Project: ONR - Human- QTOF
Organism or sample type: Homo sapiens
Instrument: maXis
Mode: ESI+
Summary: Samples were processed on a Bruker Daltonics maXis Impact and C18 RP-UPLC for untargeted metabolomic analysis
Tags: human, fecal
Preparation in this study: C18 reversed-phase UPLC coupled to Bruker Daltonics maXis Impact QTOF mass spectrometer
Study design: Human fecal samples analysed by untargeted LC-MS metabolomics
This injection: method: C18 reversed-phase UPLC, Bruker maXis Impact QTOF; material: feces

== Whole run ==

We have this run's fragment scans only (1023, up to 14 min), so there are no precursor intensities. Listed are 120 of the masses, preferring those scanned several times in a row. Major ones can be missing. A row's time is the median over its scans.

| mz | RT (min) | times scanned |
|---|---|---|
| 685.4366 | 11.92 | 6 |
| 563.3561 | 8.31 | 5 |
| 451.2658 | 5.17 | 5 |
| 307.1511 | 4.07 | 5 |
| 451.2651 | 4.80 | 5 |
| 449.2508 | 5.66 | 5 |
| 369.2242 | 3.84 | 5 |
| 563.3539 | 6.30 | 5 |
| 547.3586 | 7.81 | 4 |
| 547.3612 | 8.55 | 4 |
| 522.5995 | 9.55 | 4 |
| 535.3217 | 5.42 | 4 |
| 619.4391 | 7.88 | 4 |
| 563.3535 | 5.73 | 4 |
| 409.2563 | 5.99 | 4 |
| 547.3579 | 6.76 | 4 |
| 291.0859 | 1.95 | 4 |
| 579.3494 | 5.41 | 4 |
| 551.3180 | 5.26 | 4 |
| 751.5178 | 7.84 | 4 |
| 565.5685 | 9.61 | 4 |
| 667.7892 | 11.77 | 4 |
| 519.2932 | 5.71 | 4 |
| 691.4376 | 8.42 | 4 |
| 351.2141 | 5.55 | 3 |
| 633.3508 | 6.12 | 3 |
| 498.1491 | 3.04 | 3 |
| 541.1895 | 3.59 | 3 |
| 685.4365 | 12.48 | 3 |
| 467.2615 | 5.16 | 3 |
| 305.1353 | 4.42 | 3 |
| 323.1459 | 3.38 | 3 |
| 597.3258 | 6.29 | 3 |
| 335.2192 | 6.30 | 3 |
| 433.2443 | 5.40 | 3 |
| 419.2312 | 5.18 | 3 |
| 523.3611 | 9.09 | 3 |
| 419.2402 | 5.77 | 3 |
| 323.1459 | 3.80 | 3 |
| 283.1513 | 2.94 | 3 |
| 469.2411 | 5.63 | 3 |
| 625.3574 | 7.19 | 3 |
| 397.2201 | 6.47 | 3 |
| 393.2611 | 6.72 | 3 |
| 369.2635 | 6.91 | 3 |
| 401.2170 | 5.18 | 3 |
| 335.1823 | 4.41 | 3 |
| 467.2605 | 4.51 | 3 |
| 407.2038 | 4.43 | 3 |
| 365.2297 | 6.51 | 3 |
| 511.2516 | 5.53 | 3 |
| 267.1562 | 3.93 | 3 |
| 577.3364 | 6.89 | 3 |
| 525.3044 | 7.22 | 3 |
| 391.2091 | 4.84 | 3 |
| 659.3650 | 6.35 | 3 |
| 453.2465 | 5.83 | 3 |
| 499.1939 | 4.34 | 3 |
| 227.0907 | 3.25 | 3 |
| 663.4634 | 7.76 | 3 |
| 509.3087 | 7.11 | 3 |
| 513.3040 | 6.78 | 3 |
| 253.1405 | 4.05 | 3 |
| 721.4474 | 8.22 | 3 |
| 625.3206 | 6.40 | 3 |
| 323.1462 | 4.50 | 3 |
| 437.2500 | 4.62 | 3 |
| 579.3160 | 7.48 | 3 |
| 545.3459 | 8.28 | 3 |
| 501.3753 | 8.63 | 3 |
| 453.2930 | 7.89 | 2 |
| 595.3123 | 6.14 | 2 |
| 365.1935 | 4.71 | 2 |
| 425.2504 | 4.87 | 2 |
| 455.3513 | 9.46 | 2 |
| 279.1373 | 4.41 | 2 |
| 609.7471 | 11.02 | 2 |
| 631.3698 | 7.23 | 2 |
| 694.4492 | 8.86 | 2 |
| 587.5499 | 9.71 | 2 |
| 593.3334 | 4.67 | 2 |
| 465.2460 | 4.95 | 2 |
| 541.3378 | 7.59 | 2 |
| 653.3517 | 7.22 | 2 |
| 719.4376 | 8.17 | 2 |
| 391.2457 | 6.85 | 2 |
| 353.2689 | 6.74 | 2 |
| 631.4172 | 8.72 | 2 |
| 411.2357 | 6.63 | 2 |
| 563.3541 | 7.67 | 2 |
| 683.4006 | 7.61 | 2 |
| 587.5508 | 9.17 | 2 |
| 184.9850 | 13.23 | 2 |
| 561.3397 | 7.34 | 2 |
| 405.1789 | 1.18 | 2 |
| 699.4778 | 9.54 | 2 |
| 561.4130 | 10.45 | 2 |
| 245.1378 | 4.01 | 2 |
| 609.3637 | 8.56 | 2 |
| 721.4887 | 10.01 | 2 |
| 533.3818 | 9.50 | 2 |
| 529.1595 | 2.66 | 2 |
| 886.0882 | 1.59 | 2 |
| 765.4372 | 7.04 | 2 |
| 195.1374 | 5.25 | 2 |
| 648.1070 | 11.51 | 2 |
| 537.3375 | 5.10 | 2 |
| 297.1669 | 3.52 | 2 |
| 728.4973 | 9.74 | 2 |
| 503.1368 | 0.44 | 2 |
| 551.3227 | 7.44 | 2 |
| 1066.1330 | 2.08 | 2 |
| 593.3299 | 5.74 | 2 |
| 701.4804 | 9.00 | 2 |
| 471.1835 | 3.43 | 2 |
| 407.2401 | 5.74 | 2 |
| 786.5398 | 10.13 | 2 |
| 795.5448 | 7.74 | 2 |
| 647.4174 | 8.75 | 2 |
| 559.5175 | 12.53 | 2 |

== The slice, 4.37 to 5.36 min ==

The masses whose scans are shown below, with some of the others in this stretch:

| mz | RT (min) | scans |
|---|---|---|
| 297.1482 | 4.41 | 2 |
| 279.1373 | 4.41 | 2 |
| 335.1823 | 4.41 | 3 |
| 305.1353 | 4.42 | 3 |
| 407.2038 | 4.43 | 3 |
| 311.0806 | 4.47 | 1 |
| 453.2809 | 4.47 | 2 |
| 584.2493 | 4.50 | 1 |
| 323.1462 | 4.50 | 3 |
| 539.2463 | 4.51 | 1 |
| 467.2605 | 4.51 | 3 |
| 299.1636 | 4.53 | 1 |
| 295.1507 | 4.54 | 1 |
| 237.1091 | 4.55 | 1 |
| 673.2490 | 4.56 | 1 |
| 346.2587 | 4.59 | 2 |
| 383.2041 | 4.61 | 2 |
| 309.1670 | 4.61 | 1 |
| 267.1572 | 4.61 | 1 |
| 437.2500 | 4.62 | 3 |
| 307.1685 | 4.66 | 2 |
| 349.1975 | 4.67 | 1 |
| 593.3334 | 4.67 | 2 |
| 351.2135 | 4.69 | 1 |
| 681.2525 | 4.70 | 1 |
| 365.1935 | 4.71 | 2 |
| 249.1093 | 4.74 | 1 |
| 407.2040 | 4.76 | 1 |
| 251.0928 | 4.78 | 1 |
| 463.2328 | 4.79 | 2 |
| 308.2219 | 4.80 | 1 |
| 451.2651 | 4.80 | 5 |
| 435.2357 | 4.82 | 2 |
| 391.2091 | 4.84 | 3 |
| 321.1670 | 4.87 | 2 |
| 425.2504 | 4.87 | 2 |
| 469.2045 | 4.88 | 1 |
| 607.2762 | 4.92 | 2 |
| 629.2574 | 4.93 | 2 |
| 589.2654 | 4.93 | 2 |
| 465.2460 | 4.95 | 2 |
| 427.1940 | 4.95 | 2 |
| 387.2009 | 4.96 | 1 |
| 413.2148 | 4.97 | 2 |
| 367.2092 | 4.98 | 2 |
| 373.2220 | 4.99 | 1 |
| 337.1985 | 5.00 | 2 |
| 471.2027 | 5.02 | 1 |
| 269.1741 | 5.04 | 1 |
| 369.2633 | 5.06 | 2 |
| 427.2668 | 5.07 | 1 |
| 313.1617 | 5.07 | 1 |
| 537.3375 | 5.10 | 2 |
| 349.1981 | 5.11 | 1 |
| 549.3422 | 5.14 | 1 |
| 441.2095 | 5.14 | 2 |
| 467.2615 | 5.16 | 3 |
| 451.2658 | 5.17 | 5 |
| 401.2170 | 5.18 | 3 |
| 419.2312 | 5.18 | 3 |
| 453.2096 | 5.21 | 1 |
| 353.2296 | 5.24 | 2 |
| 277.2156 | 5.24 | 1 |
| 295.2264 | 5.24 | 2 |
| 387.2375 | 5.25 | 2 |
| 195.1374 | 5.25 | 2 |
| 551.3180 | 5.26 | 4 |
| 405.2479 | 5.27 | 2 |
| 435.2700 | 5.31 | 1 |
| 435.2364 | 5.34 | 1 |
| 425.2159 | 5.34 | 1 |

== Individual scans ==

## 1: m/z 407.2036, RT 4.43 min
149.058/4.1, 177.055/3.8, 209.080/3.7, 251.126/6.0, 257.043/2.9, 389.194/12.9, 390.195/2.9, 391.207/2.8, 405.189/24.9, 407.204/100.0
Ion formula probably C20H32NaO7+.
Assigned peaks:
407.204 C20H32NaO7+ (precursor)
389.194 C20H30NaO6+ (H2O lost)
251.126 C12H20NaO4+
209.080 C11H13O4+
177.055 C10H9O3+
149.058 C9H9O2+

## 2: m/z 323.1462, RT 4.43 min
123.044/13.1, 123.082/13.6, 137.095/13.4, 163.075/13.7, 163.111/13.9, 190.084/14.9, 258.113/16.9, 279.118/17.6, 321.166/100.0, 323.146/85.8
Ion formula probably C15H24NaO6+.

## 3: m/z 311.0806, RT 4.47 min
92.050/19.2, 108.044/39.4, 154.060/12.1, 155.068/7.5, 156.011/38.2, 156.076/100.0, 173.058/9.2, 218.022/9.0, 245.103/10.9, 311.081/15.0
[M+H]+ of C12H14N4O4S, probably Sulfadimethoxine, COc1cc(NS(=O)(=O)c2ccc(N)cc2)nc(OC)n1. Class: Benzene and substituted derivatives.
Assigned peaks:
311.081 C12H15N4O4S+ (precursor)
245.103 C12H13N4O2+ (H2O2S lost)
218.022 C6H8N3O4S+ (piece *S(=O)(=O)Nc1cc(OC)nc(OC)n1)
156.076 C6H10N3O2+ (piece *Nc1cc(OC)nc(OC)n1)
156.011 C6H6NO2S+ (piece *S(=O)(=O)c1ccc(N)cc1)
154.060 C6H8N3O2+ (piece *Nc1cc(OC)nc(OC)n1)
108.044 C6H6NO+
92.050 C6H6N+ (piece *c1ccc(N)cc1)
Candidates for C12H14N4O4S [M+H]+, with the chance of each:
79% Sulfadimethoxine, COc1cc(NS(=O)(=O)c2ccc(N)cc2)nc(OC)n1
9% sulphamoprine, COc1cc(OC)nc(NS(=O)(=O)c2ccc(N)cc2)n1
5% Sulfadoxine, COc1ncnc(NS(=O)(=O)c2ccc(N)cc2)c1OC
7% not listed

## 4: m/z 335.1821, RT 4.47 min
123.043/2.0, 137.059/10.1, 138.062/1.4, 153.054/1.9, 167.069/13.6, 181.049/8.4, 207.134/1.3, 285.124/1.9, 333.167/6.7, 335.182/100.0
Ion C17H28NaO5+, likely [M+Na]+ of C17H28O5; structure open.
Assigned peaks:
335.182 C17H28NaO5+ (precursor)
207.134 C11H20NaO2+
181.049 C9H9O4+
167.069 C9H11O3+
153.054 C8H9O3+
137.059 C8H9O2+

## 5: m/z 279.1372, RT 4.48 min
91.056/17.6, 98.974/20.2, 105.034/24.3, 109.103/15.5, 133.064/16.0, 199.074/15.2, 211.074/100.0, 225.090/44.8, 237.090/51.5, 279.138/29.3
Ion C19H19O2+, likely [M+H]+ of C19H18O2; structure open.
Assigned peaks:
279.138 C19H19O2+ (precursor)
237.090 C16H13O2+ (C3H6 lost)
225.090 C15H13O2+ (C4H6 lost)
211.074 C14H11O2+ (C5H8 lost)
133.064 C9H9O+
105.034 C7H5O+

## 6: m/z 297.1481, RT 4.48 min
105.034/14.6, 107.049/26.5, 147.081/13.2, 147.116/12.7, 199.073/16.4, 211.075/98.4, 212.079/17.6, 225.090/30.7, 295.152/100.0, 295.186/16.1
Ion formula probably C19H21O3+.
Assigned peaks:
225.090 C15H13O2+ (C4H8O lost)
211.075 C14H11O2+ (C5H10O lost)
147.116 C11H15+
147.081 C10H11O+
107.049 C7H7O+
105.034 C7H5O+

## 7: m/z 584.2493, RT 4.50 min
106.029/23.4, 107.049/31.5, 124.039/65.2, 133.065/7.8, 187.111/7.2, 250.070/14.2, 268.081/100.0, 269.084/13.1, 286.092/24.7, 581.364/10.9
Ion C31H38NO10+, likely [M+H]+ of C31H37NO10; structure open.
Assigned peaks:
286.092 C12H16NO7+
268.081 C12H14NO6+
250.070 C12H12NO5+
187.111 C13H15O+
133.065 C9H9O+
124.039 C6H6NO2+
107.049 C7H7O+
106.029 C6H4NO+
Candidates for C31H37NO10 [M+H]+, with the chance of each:
20% O=C(OCC1OC(OC(CCc2ccc(O)cc2)CC(O)CCc2ccc(O)cc2)C(O)C(O)C1O)c1cccnc1 (in silico)
80% not listed

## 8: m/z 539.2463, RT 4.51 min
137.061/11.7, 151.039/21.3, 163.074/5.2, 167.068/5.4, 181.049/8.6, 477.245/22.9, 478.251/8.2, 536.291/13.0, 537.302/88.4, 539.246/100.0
Composition C25H40NaO11+; not identified further. A better scan would help confirm this.

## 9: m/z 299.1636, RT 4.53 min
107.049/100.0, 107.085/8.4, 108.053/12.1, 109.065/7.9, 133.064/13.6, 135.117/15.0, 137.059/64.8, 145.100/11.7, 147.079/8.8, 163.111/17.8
Composition C19H23O3+; not identified further.
Assigned peaks:
163.111 C11H15O+
147.079 C10H11O+
145.100 C11H13+
137.059 C8H9O2+
135.117 C10H15+
133.064 C9H9O+
109.065 C7H9O+
107.085 C8H11+
107.049 C7H7O+

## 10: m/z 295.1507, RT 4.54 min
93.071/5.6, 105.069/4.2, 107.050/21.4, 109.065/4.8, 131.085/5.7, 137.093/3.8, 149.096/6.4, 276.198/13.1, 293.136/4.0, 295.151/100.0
Ion formula probably C14H24NaO5+. The call may need more than this one scan.

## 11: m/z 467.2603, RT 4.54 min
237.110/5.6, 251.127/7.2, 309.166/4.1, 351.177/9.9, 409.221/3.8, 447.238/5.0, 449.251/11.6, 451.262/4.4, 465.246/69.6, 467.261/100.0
Formula candidates: C23H40NaO8+, score 0.22.

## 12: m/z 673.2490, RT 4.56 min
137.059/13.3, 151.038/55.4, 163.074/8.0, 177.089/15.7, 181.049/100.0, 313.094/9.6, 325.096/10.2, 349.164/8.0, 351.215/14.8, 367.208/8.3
Ion C34H41O14+, likely [M+H]+ of C34H40O14; structure open. A better scan would help confirm this.
Assigned peaks:
351.215 C20H31O5+
349.164 C19H25O6+
181.049 C9H9O4+
151.038 C8H7O3+
137.059 C8H9O2+

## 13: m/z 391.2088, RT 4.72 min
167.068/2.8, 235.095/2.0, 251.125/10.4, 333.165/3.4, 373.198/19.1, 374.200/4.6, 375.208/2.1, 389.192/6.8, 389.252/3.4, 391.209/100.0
Composition C20H32NaO6+; not identified further.
Assigned peaks:
391.209 C20H32NaO6+ (precursor)
373.198 C20H30NaO5+ (H2O lost)
333.165 C17H26NaO5+ (C3H6O lost)
251.125 C12H20NaO4+
235.095 C13H15O4+
167.068 C7H12NaO3+
Candidates for C20H32O6 [M+Na]+, with the chance of each:
5% COC(=O)C(C)C1CCC(C)(C=CC(=O)C(C)(C)CCCC(C)=O)OO1
5% CC(CCCC1(C)OCC2(CC(=O)O)CCC1O2)C(=O)C=CC(C)(C)O
5% Picronolide, CCC1OC(=O)C(C)C(=O)C(C)C(O)C(C)CC(C)C(=O)C=CC1(C)O
4% Platenolide A, CCC1CC(C)C(=O)C=CC=CCC(C)OC(=O)CC(O)C(OC)C1O
81% not listed

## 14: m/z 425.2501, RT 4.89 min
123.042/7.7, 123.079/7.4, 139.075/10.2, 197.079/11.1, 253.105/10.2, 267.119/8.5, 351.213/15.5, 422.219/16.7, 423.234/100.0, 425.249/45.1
Ion formula probably C21H38NaO7+.

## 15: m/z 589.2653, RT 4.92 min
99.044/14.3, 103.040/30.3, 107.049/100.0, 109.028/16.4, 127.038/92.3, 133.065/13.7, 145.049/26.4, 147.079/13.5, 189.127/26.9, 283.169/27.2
Composition C31H41O11+; not identified further.
Assigned peaks:
283.169 C19H23O2+
189.127 C13H17O+
145.049 C6H9O4+
133.065 C9H9O+
127.038 C6H7O3+
109.028 C6H5O2+
107.049 C7H7O+
103.040 C4H7O3+
99.044 C5H7O2+

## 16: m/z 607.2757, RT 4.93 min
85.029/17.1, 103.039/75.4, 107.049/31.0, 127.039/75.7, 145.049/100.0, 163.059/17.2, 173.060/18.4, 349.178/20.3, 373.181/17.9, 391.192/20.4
Ion C31H43O12+, likely [M+H]+ of C31H42O12; structure open.
Assigned peaks:
349.178 C23H25O3+
173.060 C11H9O2+
163.059 C6H11O5+
145.049 C6H9O4+
127.039 C6H7O3+
107.049 C7H7O+
103.039 C4H7O3+
Candidates for C31H42O12 [M+H]+, with the chance of each:
13% CC(O)(CC(=O)O)CC(=O)OCC1OC(OC(CCCCc2ccc(O)cc2)CCc2ccc(O)cc2)C(O)C(O)C1O (in silico)
87% not listed

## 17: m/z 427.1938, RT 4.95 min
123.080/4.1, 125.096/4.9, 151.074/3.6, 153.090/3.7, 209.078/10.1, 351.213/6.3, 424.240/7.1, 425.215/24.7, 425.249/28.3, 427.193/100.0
Small ions: 125.096 C8H13O+, 123.080 C8H11O+.

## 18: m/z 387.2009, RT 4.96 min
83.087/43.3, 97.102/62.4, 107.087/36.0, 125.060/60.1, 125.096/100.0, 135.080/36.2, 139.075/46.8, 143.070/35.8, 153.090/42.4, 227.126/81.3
Small ions: 143.070 C7H11O3+, 125.096 C8H13O+.

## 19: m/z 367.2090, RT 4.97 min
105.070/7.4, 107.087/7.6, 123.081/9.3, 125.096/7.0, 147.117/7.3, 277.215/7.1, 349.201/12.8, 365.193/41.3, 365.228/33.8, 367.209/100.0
Ion formula probably C18H32NaO6+.

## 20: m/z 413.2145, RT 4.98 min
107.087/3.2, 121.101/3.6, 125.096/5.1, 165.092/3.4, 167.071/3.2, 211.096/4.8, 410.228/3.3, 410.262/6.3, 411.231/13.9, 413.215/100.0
Small ions: 125.096 C8H13O+, 121.101 C9H13+.

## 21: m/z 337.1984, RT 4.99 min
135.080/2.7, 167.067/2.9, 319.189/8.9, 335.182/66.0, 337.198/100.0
Ion formula probably C17H30NaO5+. A better scan would help confirm this.

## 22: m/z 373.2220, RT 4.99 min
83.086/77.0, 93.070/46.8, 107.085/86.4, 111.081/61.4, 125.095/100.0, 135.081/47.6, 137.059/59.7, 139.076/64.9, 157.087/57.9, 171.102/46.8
Small ions: 171.102 C9H15O3+, 139.076 C8H11O2+, 111.081 C7H11O+, 107.085 C8H11+, 93.070 C7H9+, 83.086 C6H11+.

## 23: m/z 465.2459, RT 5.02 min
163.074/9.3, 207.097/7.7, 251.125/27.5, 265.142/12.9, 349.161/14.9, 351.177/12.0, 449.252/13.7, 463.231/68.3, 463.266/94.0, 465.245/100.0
Not annotated.

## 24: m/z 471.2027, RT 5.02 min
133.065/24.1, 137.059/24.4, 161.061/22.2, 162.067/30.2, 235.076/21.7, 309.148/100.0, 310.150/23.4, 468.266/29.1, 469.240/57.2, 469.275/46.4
Ion formula probably C26H31O8+. A better scan would help confirm this.
Assigned peaks:
309.148 C20H21O3+
235.076 C16H11O2+
162.067 C10H10O2+•
137.059 C8H9O2+
133.065 C9H9O+

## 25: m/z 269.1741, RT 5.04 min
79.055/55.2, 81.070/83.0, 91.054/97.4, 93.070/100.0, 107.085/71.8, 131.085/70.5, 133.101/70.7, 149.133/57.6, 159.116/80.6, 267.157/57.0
Composition C15H25O4+; not identified further.
Assigned peaks:
159.116 C12H15+
149.133 C11H17+
133.101 C10H13+
131.085 C10H11+
107.085 C8H11+
93.070 C7H9+
91.054 C7H7+
81.070 C6H9+
79.055 C6H7+

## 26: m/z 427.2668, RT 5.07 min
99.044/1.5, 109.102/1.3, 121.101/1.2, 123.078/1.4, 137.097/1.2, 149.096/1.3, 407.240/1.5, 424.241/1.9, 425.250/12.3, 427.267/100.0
Formula candidates: C21H40NaO7+, score 0.12. Small ions: 149.096 C10H13O+, 121.101 C9H13+, 99.044 C5H7O2+.

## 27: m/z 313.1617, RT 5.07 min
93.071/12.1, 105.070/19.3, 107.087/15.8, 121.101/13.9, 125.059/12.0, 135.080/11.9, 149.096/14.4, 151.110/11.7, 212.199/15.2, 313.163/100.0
Ion formula probably C14H26NaO6+. The call may need more than this one scan.
Assigned peaks:
313.163 C14H26NaO6+ (precursor)
151.110 C8H16NaO+
149.096 C10H13O+
135.080 C9H11O+
125.059 C7H9O2+
121.101 C9H13+
105.070 C8H9+

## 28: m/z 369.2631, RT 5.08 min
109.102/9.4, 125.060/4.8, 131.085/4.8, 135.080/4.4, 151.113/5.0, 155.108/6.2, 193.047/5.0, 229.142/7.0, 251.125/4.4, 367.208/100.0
Ion formula probably C21H37O5+. A better scan would help confirm this. Some main peaks are unassigned, so the spectrum may be mixed.

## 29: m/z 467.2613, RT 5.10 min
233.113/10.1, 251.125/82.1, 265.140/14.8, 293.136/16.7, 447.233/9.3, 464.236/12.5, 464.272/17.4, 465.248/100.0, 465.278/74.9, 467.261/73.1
Ion formula probably C23H40NaO8+. The call may need more than this one scan.

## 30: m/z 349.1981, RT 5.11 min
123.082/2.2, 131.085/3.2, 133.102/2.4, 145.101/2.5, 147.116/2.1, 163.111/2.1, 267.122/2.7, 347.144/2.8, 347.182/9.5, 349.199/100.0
Ion formula probably C18H30NaO5+.

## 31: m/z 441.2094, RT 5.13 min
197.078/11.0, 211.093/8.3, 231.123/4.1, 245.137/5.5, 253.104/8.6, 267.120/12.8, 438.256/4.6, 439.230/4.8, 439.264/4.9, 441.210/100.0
Ion formula probably C20H34NaO9+.
Assigned peaks:
441.210 C20H34NaO9+ (precursor)
267.120 C12H20NaO5+
253.104 C11H18NaO5+
245.137 C12H21O5+
231.123 C11H19O5+
211.093 C9H16NaO4+
197.078 C8H14NaO4+

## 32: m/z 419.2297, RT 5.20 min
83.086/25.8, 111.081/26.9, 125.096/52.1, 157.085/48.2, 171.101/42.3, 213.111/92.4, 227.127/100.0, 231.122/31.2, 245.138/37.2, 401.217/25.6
Ion formula probably C20H35O9+.
Assigned peaks:
401.217 C20H33O8+ (H2O lost)
245.138 C12H21O5+
231.122 C11H19O5+
227.127 C12H19O4+
213.111 C11H17O4+
171.101 C9H15O3+
157.085 C8H13O3+
125.096 C8H13O+
111.081 C7H11O+

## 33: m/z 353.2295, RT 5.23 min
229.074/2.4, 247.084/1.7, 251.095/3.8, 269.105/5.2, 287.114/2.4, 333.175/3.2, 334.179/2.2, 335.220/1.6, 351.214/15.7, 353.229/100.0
Composition C18H34NaO5+; not identified further.

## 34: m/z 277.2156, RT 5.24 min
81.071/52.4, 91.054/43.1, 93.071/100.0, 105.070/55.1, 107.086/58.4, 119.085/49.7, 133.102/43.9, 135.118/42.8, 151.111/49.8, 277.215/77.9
Composition C18H29O2+; not identified further.
Assigned peaks:
277.215 C18H29O2+ (precursor)
151.111 C10H15O+
133.102 C10H13+
119.085 C9H11+
107.086 C8H11+
105.070 C8H9+
91.054 C7H7+

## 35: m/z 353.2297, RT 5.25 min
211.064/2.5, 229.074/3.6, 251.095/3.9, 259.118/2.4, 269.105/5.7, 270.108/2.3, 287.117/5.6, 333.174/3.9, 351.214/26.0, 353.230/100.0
Ion formula probably C18H34NaO5+. A better scan would help confirm this.

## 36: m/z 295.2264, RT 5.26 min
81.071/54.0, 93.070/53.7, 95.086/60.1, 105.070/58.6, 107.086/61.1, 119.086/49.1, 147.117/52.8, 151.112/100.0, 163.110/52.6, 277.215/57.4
Ion C18H31O3+, likely [M+H]+ of C18H30O3; structure open.
Assigned peaks:
277.215 C18H29O2+ (H2O lost)
163.110 C11H15O+
151.112 C10H15O+
147.117 C11H15+
119.086 C9H11+
107.086 C8H11+
105.070 C8H9+
93.070 C7H9+
81.071 C6H9+

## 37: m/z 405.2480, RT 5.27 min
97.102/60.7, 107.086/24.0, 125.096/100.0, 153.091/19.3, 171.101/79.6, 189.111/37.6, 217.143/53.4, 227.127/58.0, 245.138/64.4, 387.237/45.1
Ion formula probably C20H37O8+.
Assigned peaks:
387.237 C20H35O7+ (H2O lost)
245.138 C12H21O5+
227.127 C12H19O4+
217.143 C11H21O4+
189.111 C9H17O4+
171.101 C9H15O3+
153.091 C9H13O2+
125.096 C8H13O+
107.086 C8H11+
97.102 C7H13+

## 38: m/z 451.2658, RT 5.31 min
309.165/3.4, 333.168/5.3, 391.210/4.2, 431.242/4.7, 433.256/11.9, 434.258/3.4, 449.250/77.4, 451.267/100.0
Ion formula probably C23H40NaO7+. A better scan would help confirm this.

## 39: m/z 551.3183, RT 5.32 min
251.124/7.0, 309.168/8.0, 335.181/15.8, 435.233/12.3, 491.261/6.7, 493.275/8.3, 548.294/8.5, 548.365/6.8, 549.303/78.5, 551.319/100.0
Unknown.

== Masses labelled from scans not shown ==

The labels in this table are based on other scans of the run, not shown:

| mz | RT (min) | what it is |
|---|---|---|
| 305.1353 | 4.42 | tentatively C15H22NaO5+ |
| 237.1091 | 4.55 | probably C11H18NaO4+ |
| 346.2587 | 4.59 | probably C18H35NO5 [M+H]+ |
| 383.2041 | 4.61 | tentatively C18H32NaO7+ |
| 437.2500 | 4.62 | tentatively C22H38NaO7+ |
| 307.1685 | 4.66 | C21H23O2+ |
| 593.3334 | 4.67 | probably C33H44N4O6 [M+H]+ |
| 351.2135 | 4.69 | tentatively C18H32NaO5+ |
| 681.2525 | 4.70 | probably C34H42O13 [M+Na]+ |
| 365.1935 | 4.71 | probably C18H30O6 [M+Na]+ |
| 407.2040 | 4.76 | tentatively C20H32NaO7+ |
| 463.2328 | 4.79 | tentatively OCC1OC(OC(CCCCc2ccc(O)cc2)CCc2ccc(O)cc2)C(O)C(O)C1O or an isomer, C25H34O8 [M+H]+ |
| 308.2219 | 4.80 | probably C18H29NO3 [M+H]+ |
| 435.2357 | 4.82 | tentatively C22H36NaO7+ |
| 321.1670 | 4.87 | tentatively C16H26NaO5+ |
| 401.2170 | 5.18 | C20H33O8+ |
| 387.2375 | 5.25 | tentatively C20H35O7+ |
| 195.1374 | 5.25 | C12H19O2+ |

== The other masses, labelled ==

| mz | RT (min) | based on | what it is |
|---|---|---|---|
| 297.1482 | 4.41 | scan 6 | tentatively C19H21O3+ |
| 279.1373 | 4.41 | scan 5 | probably C19H18O2 [M+H]+ |
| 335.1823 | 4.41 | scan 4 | probably C17H28O5 [M+Na]+ |
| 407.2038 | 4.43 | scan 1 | tentatively C20H32NaO7+ |
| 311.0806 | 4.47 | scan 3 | likely Sulfadimethoxine, C12H14N4O4S [M+H]+, often an added standard |
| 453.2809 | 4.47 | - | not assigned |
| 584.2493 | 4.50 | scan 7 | probably C31H37NO10 [M+H]+ |
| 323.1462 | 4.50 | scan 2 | tentatively C15H24NaO6+ |
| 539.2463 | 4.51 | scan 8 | probably C25H40NaO11+ |
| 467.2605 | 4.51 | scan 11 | not assigned |
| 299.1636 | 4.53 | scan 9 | C19H23O3+ |
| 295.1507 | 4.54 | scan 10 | tentatively C14H24NaO5+ |
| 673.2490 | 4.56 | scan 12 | probably C34H40O14 [M+H]+ |
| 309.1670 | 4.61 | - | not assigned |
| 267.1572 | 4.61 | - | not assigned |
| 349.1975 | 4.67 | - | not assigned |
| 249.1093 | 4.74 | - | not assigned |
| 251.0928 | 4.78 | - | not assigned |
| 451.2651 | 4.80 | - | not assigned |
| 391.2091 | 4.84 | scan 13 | C20H32NaO6+ |
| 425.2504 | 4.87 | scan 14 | tentatively C21H38NaO7+ |
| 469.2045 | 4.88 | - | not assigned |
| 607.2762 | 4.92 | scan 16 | probably C31H42O12 [M+H]+ |
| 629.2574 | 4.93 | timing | probably [M+Na]+ of the molecule that gives 607.2762 (C31H42O12) |
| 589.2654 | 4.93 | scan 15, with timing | probably [M+H-H2O]+ of the molecule that gives 607.2762 (C31H42O12) |
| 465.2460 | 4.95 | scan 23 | not assigned |
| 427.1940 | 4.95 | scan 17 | not assigned |
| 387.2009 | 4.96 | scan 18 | not assigned |
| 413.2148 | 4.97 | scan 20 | not assigned |
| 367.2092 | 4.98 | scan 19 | tentatively C18H32NaO6+ |
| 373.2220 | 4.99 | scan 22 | not assigned |
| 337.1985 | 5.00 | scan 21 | tentatively C17H30NaO5+ |
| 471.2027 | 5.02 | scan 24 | tentatively C26H31O8+ |
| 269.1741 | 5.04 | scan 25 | C15H25O4+ |
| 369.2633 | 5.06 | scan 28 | tentatively C21H37O5+ (the spectrum may be mixed) |
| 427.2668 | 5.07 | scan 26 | not assigned |
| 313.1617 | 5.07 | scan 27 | tentatively C14H26NaO6+ |
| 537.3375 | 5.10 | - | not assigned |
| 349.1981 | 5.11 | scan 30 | tentatively C18H30NaO5+ |
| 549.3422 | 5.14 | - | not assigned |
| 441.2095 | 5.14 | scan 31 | tentatively C20H34NaO9+ |
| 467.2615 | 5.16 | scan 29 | tentatively C23H40NaO8+ |
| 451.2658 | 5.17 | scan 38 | tentatively C23H40NaO7+ |
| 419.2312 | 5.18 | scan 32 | tentatively C20H35O9+ |
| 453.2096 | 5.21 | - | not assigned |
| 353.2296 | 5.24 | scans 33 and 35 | probably C18H34NaO5+ |
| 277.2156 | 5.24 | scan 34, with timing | probably [M+H-H2O]+ of the molecule that gives 295.2264 (C18H30O3) |
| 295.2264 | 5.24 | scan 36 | probably C18H30O3 [M+H]+ |
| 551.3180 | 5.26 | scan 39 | not assigned |
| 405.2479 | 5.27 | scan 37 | tentatively C20H37O8+ |
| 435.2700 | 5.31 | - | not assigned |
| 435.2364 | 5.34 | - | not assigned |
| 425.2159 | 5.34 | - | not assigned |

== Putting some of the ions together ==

- At 4.92 min, 3 masses probably come from one molecule, C31H42O12: 607.2762 [M+H]+, 629.2574 [M+Na]+ and 589.2654 [M+H-H2O]+.
- At 5.24 min, 2 masses probably come from one molecule, C18H30O3: 295.2264 [M+H]+ and 277.2156 [M+H-H2O]+.